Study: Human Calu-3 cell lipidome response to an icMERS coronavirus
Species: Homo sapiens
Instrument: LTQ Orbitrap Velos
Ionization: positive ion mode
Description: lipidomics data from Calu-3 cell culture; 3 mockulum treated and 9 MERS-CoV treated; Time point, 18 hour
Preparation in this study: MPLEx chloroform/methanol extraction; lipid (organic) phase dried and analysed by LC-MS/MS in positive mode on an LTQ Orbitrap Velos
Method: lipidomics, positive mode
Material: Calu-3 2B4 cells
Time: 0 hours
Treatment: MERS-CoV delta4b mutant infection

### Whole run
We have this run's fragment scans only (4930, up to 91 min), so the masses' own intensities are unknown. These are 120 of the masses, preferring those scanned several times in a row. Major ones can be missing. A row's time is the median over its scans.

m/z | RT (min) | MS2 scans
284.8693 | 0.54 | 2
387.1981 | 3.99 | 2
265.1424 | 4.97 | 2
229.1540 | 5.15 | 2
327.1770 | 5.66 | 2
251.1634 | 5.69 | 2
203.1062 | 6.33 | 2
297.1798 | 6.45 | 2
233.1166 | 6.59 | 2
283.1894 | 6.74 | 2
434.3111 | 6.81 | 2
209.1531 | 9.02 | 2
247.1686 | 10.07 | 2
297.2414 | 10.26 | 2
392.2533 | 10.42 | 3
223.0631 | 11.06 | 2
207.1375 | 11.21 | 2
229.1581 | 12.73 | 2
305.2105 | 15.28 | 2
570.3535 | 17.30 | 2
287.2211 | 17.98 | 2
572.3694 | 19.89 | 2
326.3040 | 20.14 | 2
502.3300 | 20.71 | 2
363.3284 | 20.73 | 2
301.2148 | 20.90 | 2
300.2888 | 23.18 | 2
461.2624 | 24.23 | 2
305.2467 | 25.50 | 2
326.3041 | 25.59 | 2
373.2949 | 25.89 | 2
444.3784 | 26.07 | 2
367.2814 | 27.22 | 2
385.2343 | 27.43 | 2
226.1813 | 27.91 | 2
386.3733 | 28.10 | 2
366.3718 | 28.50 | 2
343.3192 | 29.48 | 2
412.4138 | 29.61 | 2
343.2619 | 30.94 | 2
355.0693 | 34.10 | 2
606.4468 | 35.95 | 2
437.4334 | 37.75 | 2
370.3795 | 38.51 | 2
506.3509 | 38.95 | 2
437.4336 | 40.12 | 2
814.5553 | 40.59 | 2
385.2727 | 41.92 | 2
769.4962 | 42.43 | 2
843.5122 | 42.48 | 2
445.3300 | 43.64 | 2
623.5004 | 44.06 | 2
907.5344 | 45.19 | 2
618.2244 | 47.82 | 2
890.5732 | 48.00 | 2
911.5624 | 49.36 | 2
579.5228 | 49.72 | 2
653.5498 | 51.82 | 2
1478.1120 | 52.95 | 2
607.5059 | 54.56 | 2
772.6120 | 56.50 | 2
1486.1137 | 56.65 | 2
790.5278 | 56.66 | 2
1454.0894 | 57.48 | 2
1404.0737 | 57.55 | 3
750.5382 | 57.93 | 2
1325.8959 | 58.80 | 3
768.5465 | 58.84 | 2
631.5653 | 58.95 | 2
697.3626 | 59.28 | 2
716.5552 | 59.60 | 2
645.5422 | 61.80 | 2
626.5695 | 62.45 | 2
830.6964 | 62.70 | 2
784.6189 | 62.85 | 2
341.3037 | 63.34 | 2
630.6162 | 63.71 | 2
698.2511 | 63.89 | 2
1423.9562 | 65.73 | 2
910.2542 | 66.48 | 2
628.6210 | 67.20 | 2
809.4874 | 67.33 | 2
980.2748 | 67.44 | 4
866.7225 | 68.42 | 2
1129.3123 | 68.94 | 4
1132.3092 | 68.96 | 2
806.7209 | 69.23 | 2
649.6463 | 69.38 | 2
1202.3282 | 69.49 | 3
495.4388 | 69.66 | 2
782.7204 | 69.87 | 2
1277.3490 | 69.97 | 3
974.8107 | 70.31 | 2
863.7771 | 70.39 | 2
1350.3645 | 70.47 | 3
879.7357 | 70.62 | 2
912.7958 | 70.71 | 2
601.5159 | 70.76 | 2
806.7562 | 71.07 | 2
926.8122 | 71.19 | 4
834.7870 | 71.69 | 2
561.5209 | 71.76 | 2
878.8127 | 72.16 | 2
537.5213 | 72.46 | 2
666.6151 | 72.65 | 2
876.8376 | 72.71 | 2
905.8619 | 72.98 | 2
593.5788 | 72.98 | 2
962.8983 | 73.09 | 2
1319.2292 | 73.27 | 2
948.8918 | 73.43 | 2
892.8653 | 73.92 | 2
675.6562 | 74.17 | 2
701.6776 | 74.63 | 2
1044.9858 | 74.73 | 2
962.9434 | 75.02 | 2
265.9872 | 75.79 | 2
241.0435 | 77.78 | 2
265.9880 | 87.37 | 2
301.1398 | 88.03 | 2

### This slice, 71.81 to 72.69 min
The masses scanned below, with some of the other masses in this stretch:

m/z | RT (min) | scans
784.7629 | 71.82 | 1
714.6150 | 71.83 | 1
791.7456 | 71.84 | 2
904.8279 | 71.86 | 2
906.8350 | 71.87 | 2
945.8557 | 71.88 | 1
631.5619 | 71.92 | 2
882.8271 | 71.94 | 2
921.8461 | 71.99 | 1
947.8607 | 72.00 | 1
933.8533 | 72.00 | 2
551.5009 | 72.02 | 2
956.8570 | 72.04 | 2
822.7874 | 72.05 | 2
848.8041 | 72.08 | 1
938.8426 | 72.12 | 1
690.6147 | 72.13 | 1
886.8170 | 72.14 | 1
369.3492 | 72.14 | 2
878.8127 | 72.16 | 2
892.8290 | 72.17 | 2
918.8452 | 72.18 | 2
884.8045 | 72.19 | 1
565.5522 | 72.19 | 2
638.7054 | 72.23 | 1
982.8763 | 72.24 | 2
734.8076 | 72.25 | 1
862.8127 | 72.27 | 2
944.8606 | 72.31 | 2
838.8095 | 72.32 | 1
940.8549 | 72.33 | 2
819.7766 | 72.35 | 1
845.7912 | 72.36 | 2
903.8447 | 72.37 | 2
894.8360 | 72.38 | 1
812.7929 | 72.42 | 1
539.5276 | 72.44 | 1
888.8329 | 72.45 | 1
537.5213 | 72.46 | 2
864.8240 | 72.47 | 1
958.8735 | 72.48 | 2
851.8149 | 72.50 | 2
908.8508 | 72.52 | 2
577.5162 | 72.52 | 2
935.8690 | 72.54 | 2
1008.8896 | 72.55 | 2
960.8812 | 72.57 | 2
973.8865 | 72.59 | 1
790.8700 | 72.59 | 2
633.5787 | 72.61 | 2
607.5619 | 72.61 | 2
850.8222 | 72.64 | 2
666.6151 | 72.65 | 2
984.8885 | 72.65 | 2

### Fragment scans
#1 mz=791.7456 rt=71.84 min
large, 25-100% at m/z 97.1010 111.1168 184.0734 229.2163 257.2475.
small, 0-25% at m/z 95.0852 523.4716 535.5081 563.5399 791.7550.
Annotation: Low-mass fragments fit 111.1168 C8H15+, 97.1010 C7H13+, 95.0852 C7H11+. No formula scored well. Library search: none.

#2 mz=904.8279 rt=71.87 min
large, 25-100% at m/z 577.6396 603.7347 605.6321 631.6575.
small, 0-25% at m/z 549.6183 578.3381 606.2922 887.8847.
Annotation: Ion formula probably C57H110NO6+. This scan alone may not settle the call.

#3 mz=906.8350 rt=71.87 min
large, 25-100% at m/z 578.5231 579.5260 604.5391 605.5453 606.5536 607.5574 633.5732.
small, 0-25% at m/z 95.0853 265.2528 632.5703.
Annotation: Ion formula C57H110NO6+; adduct and structure open. The selected precursor is its M+2 isotope peak.

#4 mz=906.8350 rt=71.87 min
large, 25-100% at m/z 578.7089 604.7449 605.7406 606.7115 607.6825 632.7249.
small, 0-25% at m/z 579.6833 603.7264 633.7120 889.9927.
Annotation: Ion formula C57H110NO6+; adduct and structure open. The selected precursor is its M+2 isotope peak.

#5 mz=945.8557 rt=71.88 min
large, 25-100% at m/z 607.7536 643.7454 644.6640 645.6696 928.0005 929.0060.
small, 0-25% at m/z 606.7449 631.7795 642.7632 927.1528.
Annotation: Ion formula C59H113N2O6+; adduct and structure open. Another ion of the same compound would help confirm this.

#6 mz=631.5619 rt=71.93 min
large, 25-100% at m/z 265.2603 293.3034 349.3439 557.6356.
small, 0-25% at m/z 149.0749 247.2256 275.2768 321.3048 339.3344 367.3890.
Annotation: Ion formula probably C41H75O4+. This scan alone may not settle the call. Much of the strong signal is not assigned to this ion.

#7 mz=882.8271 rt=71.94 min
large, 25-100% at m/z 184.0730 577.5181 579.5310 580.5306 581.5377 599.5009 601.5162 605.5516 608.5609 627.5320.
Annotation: No formula scored well. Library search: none.

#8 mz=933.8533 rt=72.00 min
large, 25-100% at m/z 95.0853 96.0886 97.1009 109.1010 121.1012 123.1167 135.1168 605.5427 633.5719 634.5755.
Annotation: C58H113N2O6+ fits the precursor's mass; [M+NH4]+ of C58H109NO6. Structure not assigned.
Annotated peaks:
  634.5755 C40H76NO4+
  135.1168 C10H15+
  123.1167 C9H15+
  121.1012 C9H13+
  109.1010 C8H13+
  97.1009 C7H13+
  95.0853 C7H11+

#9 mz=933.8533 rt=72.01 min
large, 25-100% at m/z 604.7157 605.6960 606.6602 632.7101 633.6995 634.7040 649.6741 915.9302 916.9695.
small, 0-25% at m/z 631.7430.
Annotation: Ion formula probably C58H113N2O6+. This scan alone may not settle the call.

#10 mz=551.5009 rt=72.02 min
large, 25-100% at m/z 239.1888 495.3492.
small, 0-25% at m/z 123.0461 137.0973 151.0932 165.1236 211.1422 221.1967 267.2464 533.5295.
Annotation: Ion formula C35H67O4+; adduct and structure open. This scan alone may not settle the call.

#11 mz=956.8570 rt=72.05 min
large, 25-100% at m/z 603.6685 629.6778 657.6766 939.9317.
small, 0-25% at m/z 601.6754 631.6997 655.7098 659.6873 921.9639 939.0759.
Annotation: Ion formula C61H114NO6+; adduct and structure open. Class: Glycerolipids. This scan alone may not settle the call.
Annotated peaks:
  655.7098 C47H91+

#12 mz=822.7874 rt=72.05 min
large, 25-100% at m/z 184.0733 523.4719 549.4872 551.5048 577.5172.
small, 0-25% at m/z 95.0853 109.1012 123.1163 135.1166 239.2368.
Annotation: Low-mass fragments fit 135.1166 C10H15+, 123.1163 C9H15+, 109.1012 C8H13+, 95.0853 C7H11+. No formula scored well. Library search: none.

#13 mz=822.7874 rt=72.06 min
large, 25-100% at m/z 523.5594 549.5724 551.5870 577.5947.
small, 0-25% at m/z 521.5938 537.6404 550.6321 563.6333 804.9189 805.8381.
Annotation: Ion formula probably C52H104NO5+.

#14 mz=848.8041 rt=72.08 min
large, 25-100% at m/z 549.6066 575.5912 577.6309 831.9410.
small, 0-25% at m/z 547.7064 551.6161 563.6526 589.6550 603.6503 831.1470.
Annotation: Ion formula probably C54H106NO5+. This scan alone may not settle the call.

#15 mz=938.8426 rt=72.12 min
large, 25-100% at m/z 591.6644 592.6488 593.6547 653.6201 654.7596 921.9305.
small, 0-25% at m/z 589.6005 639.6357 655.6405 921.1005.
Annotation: Ion formula probably C61H110NO5+. The selected precursor is its M+2 isotope peak.

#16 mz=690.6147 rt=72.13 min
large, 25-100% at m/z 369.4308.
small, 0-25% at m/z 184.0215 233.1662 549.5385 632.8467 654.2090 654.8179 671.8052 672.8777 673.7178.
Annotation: Ion formula probably C47H80NO2+. This scan alone may not settle the call. Much of the strong signal is not assigned to this ion.

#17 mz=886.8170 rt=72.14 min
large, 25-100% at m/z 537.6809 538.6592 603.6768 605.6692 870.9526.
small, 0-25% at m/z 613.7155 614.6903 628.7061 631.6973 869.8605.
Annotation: Ion formula probably C57H108NO5+. This scan alone may not settle the call.

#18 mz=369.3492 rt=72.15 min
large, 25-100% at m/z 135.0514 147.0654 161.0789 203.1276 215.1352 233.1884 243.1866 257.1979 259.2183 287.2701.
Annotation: Ion formula C27H45+; adduct and structure open. This scan alone may not settle the call. Much of the strong signal is not assigned to this ion.

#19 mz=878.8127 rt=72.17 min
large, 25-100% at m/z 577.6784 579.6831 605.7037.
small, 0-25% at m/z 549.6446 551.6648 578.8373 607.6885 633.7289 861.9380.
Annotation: Ion formula probably C55H108NO6+. This scan alone may not settle the call.

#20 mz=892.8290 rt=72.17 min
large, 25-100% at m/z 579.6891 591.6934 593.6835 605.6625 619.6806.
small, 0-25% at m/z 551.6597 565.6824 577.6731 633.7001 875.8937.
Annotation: Ion formula probably C56H110NO6+.

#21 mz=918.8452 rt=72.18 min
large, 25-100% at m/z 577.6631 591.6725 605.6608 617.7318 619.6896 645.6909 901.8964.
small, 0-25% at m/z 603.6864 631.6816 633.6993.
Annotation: Ion formula probably C58H112NO6+.

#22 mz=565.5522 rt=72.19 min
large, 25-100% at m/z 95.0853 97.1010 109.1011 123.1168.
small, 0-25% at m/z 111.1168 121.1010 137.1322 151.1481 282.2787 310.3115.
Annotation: Low-mass fragments fit 151.1481 C11H19+, 137.1322 C10H17+, 123.1168 C9H15+, 121.1010 C9H13+, 111.1168 C8H15+, 109.1011 C8H13+, 97.1010 C7H13+, 95.0853 C7H11+. Formula candidates: C37H73O3+, score 0.38. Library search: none.

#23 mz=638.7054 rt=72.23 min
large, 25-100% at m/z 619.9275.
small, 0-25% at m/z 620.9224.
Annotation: Reads as inorganic or metal-containing ion. This scan alone may not settle the call.

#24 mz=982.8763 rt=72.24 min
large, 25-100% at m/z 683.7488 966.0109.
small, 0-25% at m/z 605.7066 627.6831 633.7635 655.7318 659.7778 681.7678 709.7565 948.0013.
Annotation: Ion formula probably C63H116NO6+. Much of the strong signal is not assigned to this ion.

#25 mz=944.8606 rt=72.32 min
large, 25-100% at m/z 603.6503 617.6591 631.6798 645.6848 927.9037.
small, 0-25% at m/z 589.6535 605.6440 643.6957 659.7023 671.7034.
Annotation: Ion formula probably C60H114NO6+. This scan alone may not settle the call.

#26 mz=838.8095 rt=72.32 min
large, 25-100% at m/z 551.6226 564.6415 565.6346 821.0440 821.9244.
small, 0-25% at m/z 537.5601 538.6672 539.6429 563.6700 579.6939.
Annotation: Ion formula probably C53H106NO5+. The selected precursor is its M+2 isotope peak.

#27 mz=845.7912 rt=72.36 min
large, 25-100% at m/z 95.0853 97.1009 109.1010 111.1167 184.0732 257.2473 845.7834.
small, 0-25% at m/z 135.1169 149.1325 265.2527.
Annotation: Low-mass fragments fit 149.1325 C11H17+, 135.1169 C10H15+, 111.1167 C8H15+, 109.1010 C8H13+, 97.1009 C7H13+, 95.0853 C7H11+. No formula scored well. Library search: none.

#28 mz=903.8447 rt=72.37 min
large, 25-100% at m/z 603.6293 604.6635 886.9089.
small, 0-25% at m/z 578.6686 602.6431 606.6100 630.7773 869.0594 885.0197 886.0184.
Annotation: Ion formula probably C57H111N2O5+. Another ion of the same compound would help confirm this.

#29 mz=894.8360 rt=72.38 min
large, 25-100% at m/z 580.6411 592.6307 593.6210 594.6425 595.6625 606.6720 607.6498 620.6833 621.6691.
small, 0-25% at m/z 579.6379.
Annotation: Ion formula probably C56H110NO6+. The selected precursor is its M+2 isotope peak.

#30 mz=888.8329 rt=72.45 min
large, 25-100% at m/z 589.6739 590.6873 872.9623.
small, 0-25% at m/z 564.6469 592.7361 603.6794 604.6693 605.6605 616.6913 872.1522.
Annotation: Ion formula probably C57H110NO5+. This scan alone may not settle the call. Much of the strong signal is not assigned to this ion.

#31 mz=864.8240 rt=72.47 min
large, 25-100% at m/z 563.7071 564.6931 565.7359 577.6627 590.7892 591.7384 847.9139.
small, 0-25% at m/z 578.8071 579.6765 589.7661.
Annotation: Ion formula probably C55H108NO5+. The selected precursor is its M+2 isotope peak.

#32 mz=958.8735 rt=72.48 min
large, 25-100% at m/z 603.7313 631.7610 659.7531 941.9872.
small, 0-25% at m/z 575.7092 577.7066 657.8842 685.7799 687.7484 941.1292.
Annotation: Ion formula C61H116NO6+; adduct and structure open. This scan alone may not settle the call.

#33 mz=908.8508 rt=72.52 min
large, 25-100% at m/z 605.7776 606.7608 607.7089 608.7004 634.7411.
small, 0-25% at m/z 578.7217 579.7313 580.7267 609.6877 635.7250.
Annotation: Ion formula probably C57H112NO6+. The selected precursor is its M+2 isotope peak.

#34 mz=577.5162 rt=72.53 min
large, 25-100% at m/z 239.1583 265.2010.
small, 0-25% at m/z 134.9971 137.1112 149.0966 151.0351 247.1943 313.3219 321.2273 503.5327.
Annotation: Ion formula probably C37H69O4+. This scan alone may not settle the call. Much of the strong signal is not assigned to this ion.

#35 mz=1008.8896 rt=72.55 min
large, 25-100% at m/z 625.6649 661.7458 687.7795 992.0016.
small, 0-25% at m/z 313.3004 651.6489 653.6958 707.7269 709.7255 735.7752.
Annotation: Ion formula probably C65H118NO6+.

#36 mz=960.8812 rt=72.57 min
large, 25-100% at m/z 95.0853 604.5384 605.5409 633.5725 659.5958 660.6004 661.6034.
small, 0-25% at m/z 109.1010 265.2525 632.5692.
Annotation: Ion formula C61H116NO6+; adduct and structure open. The selected precursor is its M+2 isotope peak.

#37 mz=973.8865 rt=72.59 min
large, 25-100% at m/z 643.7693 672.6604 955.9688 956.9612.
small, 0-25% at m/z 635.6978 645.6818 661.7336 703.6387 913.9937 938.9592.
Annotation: Ion formula probably C61H117N2O6+. Another ion of the same compound would help confirm this.

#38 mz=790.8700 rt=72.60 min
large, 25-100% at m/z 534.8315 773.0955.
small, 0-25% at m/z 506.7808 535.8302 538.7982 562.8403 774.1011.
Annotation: Ion formula probably C54H112NO+. This scan alone may not settle the call.

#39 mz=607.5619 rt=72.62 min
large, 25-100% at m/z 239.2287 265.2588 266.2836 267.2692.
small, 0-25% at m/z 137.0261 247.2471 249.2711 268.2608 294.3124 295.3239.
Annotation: Ion formula C39H75O4+; adduct and structure open. This scan alone may not settle the call.

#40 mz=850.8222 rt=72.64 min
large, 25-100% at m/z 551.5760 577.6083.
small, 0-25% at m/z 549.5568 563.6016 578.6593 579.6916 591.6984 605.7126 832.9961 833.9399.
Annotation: Ion formula probably C54H108NO5+. This scan alone may not settle the call.

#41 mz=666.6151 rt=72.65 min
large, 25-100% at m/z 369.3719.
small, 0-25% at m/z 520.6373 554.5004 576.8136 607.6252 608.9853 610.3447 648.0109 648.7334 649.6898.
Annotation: Probably CE 18:2, C45H76O2, as [M+NH4]+. This scan alone may not settle the call.
Annotated peaks:
  369.3719 C24H49O2+

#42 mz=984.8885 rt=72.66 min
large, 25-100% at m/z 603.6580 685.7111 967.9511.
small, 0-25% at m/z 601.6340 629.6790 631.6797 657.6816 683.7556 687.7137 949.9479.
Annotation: Ion formula probably C63H118NO6+. This scan alone may not settle the call.

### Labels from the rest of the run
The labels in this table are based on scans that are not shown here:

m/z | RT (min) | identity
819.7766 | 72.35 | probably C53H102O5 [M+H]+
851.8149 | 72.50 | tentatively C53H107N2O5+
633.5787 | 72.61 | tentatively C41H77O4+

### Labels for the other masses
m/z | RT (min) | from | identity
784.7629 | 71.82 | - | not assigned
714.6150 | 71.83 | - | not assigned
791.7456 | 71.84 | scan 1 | not assigned
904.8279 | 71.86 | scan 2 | tentatively C57H110NO6+
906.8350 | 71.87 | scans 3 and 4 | perhaps an isotope peak of C57H110NO6+
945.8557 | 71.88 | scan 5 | probably C59H113N2O6+
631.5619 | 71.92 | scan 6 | tentatively C41H75O4+ (the spectrum may be mixed)
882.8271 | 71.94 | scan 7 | not assigned
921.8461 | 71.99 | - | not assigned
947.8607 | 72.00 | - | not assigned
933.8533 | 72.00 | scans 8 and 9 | probably C58H109NO6 [M+NH4]+
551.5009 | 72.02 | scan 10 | probably C35H67O4+
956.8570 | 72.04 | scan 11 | probably C61H114NO6+
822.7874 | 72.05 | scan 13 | tentatively C52H104NO5+
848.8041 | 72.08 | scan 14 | tentatively C54H106NO5+
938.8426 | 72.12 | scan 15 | perhaps an isotope peak of C61H110NO5+
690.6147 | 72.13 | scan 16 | tentatively C47H80NO2+ (the spectrum may be mixed)
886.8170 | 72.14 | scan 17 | tentatively C57H108NO5+
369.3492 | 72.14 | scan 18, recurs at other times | probably C27H45+ (the spectrum may be mixed) (perhaps background, or a peak's tail)
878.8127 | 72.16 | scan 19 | tentatively C55H108NO6+
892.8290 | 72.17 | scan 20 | tentatively C56H110NO6+
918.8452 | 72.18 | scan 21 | tentatively C58H112NO6+
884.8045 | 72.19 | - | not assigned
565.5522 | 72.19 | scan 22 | not assigned
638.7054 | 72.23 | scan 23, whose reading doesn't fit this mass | not assigned
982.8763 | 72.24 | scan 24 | tentatively C63H116NO6+ (the spectrum may be mixed)
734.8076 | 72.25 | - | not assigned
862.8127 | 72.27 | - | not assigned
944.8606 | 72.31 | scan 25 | tentatively C60H114NO6+
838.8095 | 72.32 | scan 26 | perhaps an isotope peak of C53H106NO5+
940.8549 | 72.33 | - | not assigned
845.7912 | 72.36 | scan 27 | not assigned
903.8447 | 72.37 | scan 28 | tentatively C57H111N2O5+
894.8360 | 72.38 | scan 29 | perhaps an isotope peak of C56H110NO6+
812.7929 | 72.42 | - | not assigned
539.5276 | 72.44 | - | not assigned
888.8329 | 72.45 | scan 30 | tentatively C57H110NO5+ (the spectrum may be mixed)
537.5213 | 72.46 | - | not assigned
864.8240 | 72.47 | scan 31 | perhaps an isotope peak of C55H108NO5+
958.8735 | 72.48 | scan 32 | probably C61H116NO6+
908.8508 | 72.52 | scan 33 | perhaps an isotope peak of C57H112NO6+
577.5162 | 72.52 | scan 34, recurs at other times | tentatively C37H69O4+ (the spectrum may be mixed) (perhaps background, or a peak's tail)
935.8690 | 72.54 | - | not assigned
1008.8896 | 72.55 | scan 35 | tentatively C65H118NO6+
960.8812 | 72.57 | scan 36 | perhaps an isotope peak of C61H116NO6+
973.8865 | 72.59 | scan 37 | tentatively C61H117N2O6+
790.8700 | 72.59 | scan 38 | tentatively C54H112NO+
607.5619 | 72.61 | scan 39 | probably C39H75O4+
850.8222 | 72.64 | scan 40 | tentatively C54H108NO5+
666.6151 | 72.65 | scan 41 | likely CE 18:2, C45H76O2 [M+NH4]+
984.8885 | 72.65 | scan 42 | tentatively C63H118NO6+